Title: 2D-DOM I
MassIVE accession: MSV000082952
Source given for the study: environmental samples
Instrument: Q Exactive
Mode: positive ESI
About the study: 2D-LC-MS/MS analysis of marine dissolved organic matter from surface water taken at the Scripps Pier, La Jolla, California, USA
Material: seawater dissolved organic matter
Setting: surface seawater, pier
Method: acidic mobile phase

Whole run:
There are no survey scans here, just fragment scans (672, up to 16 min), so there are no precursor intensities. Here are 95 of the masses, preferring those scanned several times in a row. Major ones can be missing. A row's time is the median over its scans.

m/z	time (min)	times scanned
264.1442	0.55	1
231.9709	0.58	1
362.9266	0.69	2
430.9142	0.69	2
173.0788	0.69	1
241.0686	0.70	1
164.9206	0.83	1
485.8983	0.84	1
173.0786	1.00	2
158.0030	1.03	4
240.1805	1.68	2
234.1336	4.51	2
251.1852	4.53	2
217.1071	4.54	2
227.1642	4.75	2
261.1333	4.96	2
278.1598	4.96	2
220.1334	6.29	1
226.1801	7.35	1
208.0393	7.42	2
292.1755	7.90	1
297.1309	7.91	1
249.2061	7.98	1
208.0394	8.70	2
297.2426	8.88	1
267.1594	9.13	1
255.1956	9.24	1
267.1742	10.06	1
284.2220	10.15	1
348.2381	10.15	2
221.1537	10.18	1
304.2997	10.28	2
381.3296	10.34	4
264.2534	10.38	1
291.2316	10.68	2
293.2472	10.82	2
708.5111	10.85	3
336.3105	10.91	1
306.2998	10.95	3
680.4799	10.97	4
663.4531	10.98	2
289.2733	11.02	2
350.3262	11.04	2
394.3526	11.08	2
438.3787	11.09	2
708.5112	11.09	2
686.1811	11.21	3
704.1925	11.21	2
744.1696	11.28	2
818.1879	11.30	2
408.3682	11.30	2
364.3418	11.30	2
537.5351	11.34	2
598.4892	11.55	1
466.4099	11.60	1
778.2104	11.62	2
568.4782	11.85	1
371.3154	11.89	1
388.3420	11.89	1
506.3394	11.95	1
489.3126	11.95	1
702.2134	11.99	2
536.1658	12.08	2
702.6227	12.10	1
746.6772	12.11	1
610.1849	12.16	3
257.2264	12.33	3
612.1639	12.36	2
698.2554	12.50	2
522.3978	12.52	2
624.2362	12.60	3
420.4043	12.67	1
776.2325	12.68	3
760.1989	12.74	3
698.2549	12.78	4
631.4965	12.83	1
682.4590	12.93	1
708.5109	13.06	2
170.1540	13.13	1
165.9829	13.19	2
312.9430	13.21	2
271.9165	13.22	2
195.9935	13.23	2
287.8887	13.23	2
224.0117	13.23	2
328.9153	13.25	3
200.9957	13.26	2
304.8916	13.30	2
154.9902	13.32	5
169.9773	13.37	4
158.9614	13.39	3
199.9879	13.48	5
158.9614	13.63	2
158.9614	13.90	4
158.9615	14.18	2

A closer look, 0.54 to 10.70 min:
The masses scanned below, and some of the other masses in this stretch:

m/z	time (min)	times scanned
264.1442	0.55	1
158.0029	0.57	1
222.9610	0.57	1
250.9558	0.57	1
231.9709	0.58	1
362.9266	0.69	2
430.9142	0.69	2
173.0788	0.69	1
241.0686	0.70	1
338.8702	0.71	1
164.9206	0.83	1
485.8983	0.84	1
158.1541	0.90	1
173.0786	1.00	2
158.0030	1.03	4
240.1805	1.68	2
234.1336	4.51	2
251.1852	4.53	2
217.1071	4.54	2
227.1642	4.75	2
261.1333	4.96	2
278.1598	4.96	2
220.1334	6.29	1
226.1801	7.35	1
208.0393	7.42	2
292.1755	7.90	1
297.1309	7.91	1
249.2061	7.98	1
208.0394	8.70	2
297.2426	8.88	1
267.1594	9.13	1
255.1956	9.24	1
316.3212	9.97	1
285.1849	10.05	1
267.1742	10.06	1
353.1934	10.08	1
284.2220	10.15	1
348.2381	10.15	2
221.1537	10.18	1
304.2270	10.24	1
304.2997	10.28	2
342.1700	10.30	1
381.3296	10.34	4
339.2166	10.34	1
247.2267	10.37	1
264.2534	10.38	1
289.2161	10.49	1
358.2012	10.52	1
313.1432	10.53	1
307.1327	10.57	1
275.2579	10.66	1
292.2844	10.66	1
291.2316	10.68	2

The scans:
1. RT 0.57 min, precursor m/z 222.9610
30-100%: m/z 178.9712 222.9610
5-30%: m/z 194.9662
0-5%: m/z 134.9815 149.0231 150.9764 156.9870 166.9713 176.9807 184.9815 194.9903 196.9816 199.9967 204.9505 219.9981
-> Reads as inorganic or metal-containing ion. Confidence 0.80.

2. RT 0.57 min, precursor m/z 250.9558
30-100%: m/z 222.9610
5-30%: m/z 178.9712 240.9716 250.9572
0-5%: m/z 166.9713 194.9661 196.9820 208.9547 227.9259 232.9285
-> Reads as inorganic or metal-containing ion. Confidence 0.80.

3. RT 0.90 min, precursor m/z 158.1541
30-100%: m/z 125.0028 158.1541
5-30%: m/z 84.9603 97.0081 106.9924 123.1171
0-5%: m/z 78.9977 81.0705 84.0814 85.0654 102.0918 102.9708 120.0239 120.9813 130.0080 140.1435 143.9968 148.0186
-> Best ion formula, uncertain: C9H20NO+. This spectrum alone may not be enough to confirm it.

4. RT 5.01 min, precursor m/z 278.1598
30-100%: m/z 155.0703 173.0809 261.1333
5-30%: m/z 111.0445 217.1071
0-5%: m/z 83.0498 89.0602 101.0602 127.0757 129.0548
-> Composition C12H24NO6+; not identified further. Confidence 1.00.
Peak formulas, by exact mass:
- m/z 261.1333 C12H21O6+
- m/z 217.1071 C10H17O5+
- m/z 173.0809 C8H13O4+
- m/z 111.0445 C6H7O2+

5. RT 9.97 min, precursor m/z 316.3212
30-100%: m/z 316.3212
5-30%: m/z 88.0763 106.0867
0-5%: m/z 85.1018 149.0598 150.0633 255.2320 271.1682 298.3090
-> Composition C19H42NO2+; not identified further. Confidence 0.99.
Peak formulas, by exact mass:
- m/z 316.3212 precursor
- m/z 85.1018 C6H13+

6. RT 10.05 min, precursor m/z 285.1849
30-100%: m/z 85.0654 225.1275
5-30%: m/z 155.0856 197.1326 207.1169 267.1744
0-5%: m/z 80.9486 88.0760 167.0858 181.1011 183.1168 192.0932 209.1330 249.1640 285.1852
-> Composition C19H25O2+; not identified further. Confidence 1.00.
Peak formulas, by exact mass:
- m/z 285.1852 precursor
- m/z 267.1744 C19H23O+
- m/z 225.1275 C16H17O+
- m/z 207.1169 C16H15+
- m/z 197.1326 C15H17+
- m/z 155.0856 C12H11+
- m/z 85.0654 C5H9O+

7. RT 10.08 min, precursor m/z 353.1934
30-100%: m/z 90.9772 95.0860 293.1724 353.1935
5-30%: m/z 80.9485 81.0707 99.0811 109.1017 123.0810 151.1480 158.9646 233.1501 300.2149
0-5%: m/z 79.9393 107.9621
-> Likely formula C17H30O6 ([M+Na]+, ion C17H30NaO6+). Confidence 0.99.
Peak formulas, by exact mass:
- m/z 353.1935 precursor
- m/z 293.1724 C15H26NaO4+
- m/z 151.1480 C11H19+
- m/z 123.0810 C8H11O+
- m/z 109.1017 C8H13+
- m/z 99.0811 C6H11O+
- m/z 95.0860 C7H11+
- m/z 81.0707 C6H9+

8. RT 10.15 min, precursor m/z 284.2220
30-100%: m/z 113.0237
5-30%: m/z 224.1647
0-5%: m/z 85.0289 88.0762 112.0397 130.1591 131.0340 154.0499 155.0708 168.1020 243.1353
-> Best ion formula, uncertain: C16H30NO3+. Confidence 0.86.
Peak formulas, by exact mass:
- m/z 224.1647 C13H22NO2+
- m/z 168.1020 C9H14NO2+
- m/z 113.0237 C5H5O3+

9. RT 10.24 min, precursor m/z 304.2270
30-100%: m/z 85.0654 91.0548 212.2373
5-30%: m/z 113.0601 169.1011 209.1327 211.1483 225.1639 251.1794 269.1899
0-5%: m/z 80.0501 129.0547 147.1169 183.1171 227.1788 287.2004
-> Composition C19H30NO2+; not identified further. Confidence 0.99.
Peak formulas, by exact mass:
- m/z 269.1899 C19H25O+
- m/z 251.1794 C19H23+
- m/z 225.1639 C17H21+
- m/z 211.1483 C16H19+
- m/z 209.1327 C16H17+
- m/z 113.0601 C6H9O2+
- m/z 91.0548 C7H7+
- m/z 85.0654 C5H9O+

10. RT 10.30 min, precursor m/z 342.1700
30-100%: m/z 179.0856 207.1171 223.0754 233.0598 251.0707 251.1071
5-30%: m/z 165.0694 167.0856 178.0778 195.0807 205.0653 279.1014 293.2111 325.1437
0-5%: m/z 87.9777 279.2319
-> Likely formula C20H20O4 ([M+NH4]+, ion C20H24NO4+). Confidence 0.98.
Candidates for C20H20O4 [M+NH4]+, with the chance of each:
- diethyl (E)-2,3-diphenylbut-2-enedioate, CCOC(=O)C(=C(C(=O)OCC)c1ccccc1)c1ccccc1 (0.50)
- diethyl 9,10-dihydrophenanthrene-4,5-dicarboxylate, CCOC(=O)c1cccc2c1-c1c(cccc1C(=O)OCC)CC2 (0.03)
- none of these (0.47)
Peak formulas, by exact mass:
- m/z 325.1437 C20H21O4+
- m/z 279.1014 C18H15O3+
- m/z 251.1071 C17H15O2+
- m/z 223.0754 C15H11O2+
- m/z 207.1171 C16H15+
- m/z 195.0807 C14H11O+
- m/z 179.0856 C14H11+
- m/z 167.0856 C13H11+
- m/z 165.0694 C13H9+

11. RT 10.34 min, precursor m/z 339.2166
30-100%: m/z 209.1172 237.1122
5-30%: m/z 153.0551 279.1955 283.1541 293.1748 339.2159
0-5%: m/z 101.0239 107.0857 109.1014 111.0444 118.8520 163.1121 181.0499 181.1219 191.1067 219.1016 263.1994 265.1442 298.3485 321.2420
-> Likely formula C19H30O5 ([M+H]+, ion C19H31O5+). Confidence 0.96. Class: Carboxylic acids and derivatives.
Peak formulas, by exact mass:
- m/z 339.2159 precursor
- m/z 293.1748 C17H25O4+
- m/z 283.1541 C15H23O5+
- m/z 279.1955 C17H27O3+
- m/z 265.1442 C15H21O4+
- m/z 237.1122 C13H17O4+
- m/z 209.1172 C12H17O3+
- m/z 191.1067 C12H15O2+
- m/z 153.0551 C8H9O3+

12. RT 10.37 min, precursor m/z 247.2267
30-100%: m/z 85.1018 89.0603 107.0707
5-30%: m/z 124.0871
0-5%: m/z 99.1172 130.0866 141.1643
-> Composition C14H31O3+; not identified further. Confidence 1.00. Class: Organooxygen compounds.
Peak formulas, by exact mass:
- m/z 107.0707 C4H11O3+
- m/z 85.1018 C6H13+

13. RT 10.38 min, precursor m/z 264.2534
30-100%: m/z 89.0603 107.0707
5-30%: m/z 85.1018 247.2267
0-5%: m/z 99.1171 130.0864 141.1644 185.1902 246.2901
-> Likely formula C14H30O3 ([M+NH4]+, ion C14H34NO3+). Confidence 0.98. Class: Organooxygen compounds.
Candidates for C14H30O3 [M+NH4]+, with the chance of each:
- 2-(2-decoxyethoxy)ethanol, CCCCCCCCCCOCCOCCO (0.30)
- 2-[2-(8-methylnonoxy)ethoxy]ethanol, CC(C)CCCCCCCOCCOCCO (0.07)
- none of these (0.63)
Peak formulas, by exact mass:
- m/z 247.2267 C14H31O3+
- m/z 107.0707 C4H11O3+
- m/z 85.1018 C6H13+

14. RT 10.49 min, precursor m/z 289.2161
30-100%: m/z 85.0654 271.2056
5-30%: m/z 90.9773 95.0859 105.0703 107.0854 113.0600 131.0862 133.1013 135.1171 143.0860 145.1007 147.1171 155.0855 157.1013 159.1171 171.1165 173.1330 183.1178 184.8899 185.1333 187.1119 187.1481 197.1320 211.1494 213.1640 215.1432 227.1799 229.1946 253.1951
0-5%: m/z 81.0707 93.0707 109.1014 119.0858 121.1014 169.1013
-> Composition C19H29O2+; not identified further. Confidence 1.00.
Peak formulas, by exact mass:
- m/z 271.2056 C19H27O+
- m/z 253.1951 C19H25+
- m/z 229.1946 C17H25+
- m/z 227.1799 C17H23+
- m/z 215.1432 C15H19O+
- m/z 213.1640 C16H21+
- m/z 211.1494 C16H19+
- m/z 187.1481 C14H19+
- m/z 187.1119 C13H15O+
- m/z 185.1333 C14H17+
- m/z 173.1330 C13H17+
- m/z 171.1165 C13H15+
- m/z 159.1171 C12H15+
- m/z 157.1013 C12H13+
- m/z 155.0855 C12H11+
- m/z 147.1171 C11H15+
- m/z 145.1007 C11H13+
- m/z 143.0860 C11H11+
- m/z 135.1171 C10H15+
- m/z 133.1013 C10H13+
- m/z 131.0862 C10H11+
- m/z 121.1014 C9H13+
- m/z 119.0858 C9H11+
- m/z 113.0600 C6H9O2+
- m/z 109.1014 C8H13+
- m/z 107.0854 C8H11+
- m/z 105.0703 C8H9+
- m/z 95.0859 C7H11+
- m/z 93.0707 C7H9+
- m/z 85.0654 C5H9O+
- m/z 81.0707 C6H9+

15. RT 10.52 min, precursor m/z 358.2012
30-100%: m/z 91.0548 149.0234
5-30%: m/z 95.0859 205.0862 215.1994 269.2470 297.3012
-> Composition C21H28NO4+; not identified further. Confidence 1.00. Class: Benzene and substituted derivatives.
Peak formulas, by exact mass:
- m/z 205.0862 C12H13O3+
- m/z 149.0234 C8H5O3+
- m/z 95.0859 C7H11+
- m/z 91.0548 C7H7+

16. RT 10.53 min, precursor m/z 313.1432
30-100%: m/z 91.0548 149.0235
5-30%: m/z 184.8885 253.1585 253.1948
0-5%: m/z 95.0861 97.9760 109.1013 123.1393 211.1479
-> Benzyl butyl phthalate, CCCCOC(=O)c1ccccc1C(=O)OCc1ccccc1 or a close isomer (C19H20O4, [M+H]+). Confidence 0.91. Class: Benzene and substituted derivatives.
Peak formulas, by exact mass:
- m/z 211.1479 C16H19+
- m/z 149.0235 C8H5O3+
- m/z 95.0861 C7H11+
- m/z 91.0548 C7H7+

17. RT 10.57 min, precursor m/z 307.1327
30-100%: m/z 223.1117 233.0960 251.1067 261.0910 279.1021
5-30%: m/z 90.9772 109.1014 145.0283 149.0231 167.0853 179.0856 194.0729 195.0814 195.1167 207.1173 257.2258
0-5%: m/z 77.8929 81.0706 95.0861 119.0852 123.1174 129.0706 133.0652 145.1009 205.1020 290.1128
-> Level 4: C20H19O3+.
Peak formulas, by exact mass:
- m/z 279.1021 C18H15O3+
- m/z 261.0910 C18H13O2+
- m/z 251.1067 C17H15O2+
- m/z 233.0960 C17H13O+
- m/z 223.1117 C16H15O+
- m/z 207.1173 C16H15+
- m/z 195.1167 C15H15+
- m/z 195.0814 C14H11O+
- m/z 194.0729 C14H10O+•
- m/z 179.0856 C14H11+
- m/z 167.0853 C13H11+
- m/z 149.0231 C8H5O3+
- m/z 145.1009 C11H13+
- m/z 145.0283 C9H5O2+
- m/z 109.1014 C8H13+

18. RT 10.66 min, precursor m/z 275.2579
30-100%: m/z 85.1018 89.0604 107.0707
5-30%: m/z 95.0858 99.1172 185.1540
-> Likely formula C16H34O3 ([M+H]+, ion C16H35O3+). Confidence 0.99. Class: Organooxygen compounds.
Peak formulas, by exact mass:
- m/z 107.0707 C4H11O3+
- m/z 99.1172 C7H15+
- m/z 95.0858 C7H11+
- m/z 85.1018 C6H13+

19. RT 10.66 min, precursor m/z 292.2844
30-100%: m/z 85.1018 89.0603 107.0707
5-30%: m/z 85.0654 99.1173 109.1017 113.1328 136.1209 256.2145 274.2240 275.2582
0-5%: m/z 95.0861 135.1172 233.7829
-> Comes out with scan 18, and the two masses fit one molecule, C16H34O3, as [M+H]+ there and [M+NH4]+ here. Tentatively 2-(2-dodecoxyethoxy)ethanol, CCCCCCCCCCCCOCCOCCO or a related isomer (C16H34O3, [M+NH4]+). Confidence 0.52. Class: Organooxygen compounds.
Peak formulas, by exact mass:
- m/z 275.2582 C16H35O3+
- m/z 113.1328 C8H17+
- m/z 109.1017 C8H13+
- m/z 107.0707 C4H11O3+
- m/z 99.1173 C7H15+
- m/z 95.0861 C7H11+
- m/z 85.1018 C6H13+
- m/z 85.0654 C5H9O+

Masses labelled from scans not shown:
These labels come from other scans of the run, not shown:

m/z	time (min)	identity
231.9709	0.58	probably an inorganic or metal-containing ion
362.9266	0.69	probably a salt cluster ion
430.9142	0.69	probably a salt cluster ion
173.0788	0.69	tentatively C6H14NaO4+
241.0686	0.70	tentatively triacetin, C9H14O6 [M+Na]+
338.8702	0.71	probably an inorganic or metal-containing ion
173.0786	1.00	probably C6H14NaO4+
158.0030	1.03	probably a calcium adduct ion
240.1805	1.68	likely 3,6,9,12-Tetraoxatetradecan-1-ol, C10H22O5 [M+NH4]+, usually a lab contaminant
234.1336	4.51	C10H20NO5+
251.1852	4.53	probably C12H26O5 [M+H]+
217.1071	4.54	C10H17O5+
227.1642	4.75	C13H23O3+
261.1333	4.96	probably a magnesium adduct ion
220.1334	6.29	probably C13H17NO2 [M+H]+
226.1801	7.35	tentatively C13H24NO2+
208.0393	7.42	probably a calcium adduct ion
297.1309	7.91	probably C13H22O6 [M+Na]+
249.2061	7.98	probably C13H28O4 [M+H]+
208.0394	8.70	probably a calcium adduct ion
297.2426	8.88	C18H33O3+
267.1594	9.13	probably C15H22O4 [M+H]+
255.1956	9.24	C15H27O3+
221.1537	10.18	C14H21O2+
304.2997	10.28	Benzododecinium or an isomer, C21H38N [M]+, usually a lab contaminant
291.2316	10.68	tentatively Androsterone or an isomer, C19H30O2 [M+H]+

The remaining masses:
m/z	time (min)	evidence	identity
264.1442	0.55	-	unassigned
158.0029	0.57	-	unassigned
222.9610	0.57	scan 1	probably an inorganic or metal-containing ion
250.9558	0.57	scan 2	probably an inorganic or metal-containing ion
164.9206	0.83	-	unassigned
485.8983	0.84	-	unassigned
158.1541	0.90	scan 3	tentatively C9H20NO+
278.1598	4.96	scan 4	C12H24NO6+
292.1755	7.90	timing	probably [M+NH4]+ of the molecule that gives 297.1309 (C13H22O6)
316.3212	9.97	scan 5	C19H42NO2+
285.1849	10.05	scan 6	C19H25O2+
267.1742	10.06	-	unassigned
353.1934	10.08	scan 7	probably C17H30O6 [M+Na]+
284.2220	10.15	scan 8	tentatively C16H30NO3+
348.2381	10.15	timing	probably [M+NH4]+ of the molecule that gives 353.1934 (C17H30O6)
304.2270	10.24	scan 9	C19H30NO2+
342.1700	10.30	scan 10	probably C20H20O4 [M+NH4]+
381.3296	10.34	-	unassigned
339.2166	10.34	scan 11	probably C19H30O5 [M+H]+
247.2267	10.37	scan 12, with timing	probably [M+H]+ of the molecule that gives 264.2534 (C14H30O3)
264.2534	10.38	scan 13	probably C14H30O3 [M+NH4]+
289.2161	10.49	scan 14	C19H29O2+
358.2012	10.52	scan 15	C21H28NO4+
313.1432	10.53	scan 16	Benzyl butyl phthalate or an isomer, C19H20O4 [M+H]+, usually a lab contaminant
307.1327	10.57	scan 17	C20H19O3+
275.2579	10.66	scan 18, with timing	probably [M+H]+ of the molecule that gives 292.2844 (tentatively 2-(2-dodecoxyethoxy)ethanol or an isomer), usually a lab contaminant
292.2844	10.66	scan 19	tentatively 2-(2-dodecoxyethoxy)ethanol or an isomer, C16H34O3 [M+NH4]+, usually a lab contaminant

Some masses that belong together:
- At 7.91 min, 2 masses probably come from one molecule, C13H22O6: 297.1309 [M+Na]+ and 292.1755 [M+NH4]+.
- At 10.08 min, 2 masses probably come from one molecule, C17H30O6: 353.1934 [M+Na]+ and 348.2381 [M+NH4]+.
- At 10.38 min, 2 masses probably come from one molecule, C14H30O3: 264.2534 [M+NH4]+ and 247.2267 [M+H]+.
- At 10.66 min, 2 masses probably come from one molecule, tentatively 2-(2-dodecoxyethoxy)ethanol or an isomer (C16H34O3), usually a lab contaminant: 292.2844 [M+NH4]+ and 275.2579 [M+H]+.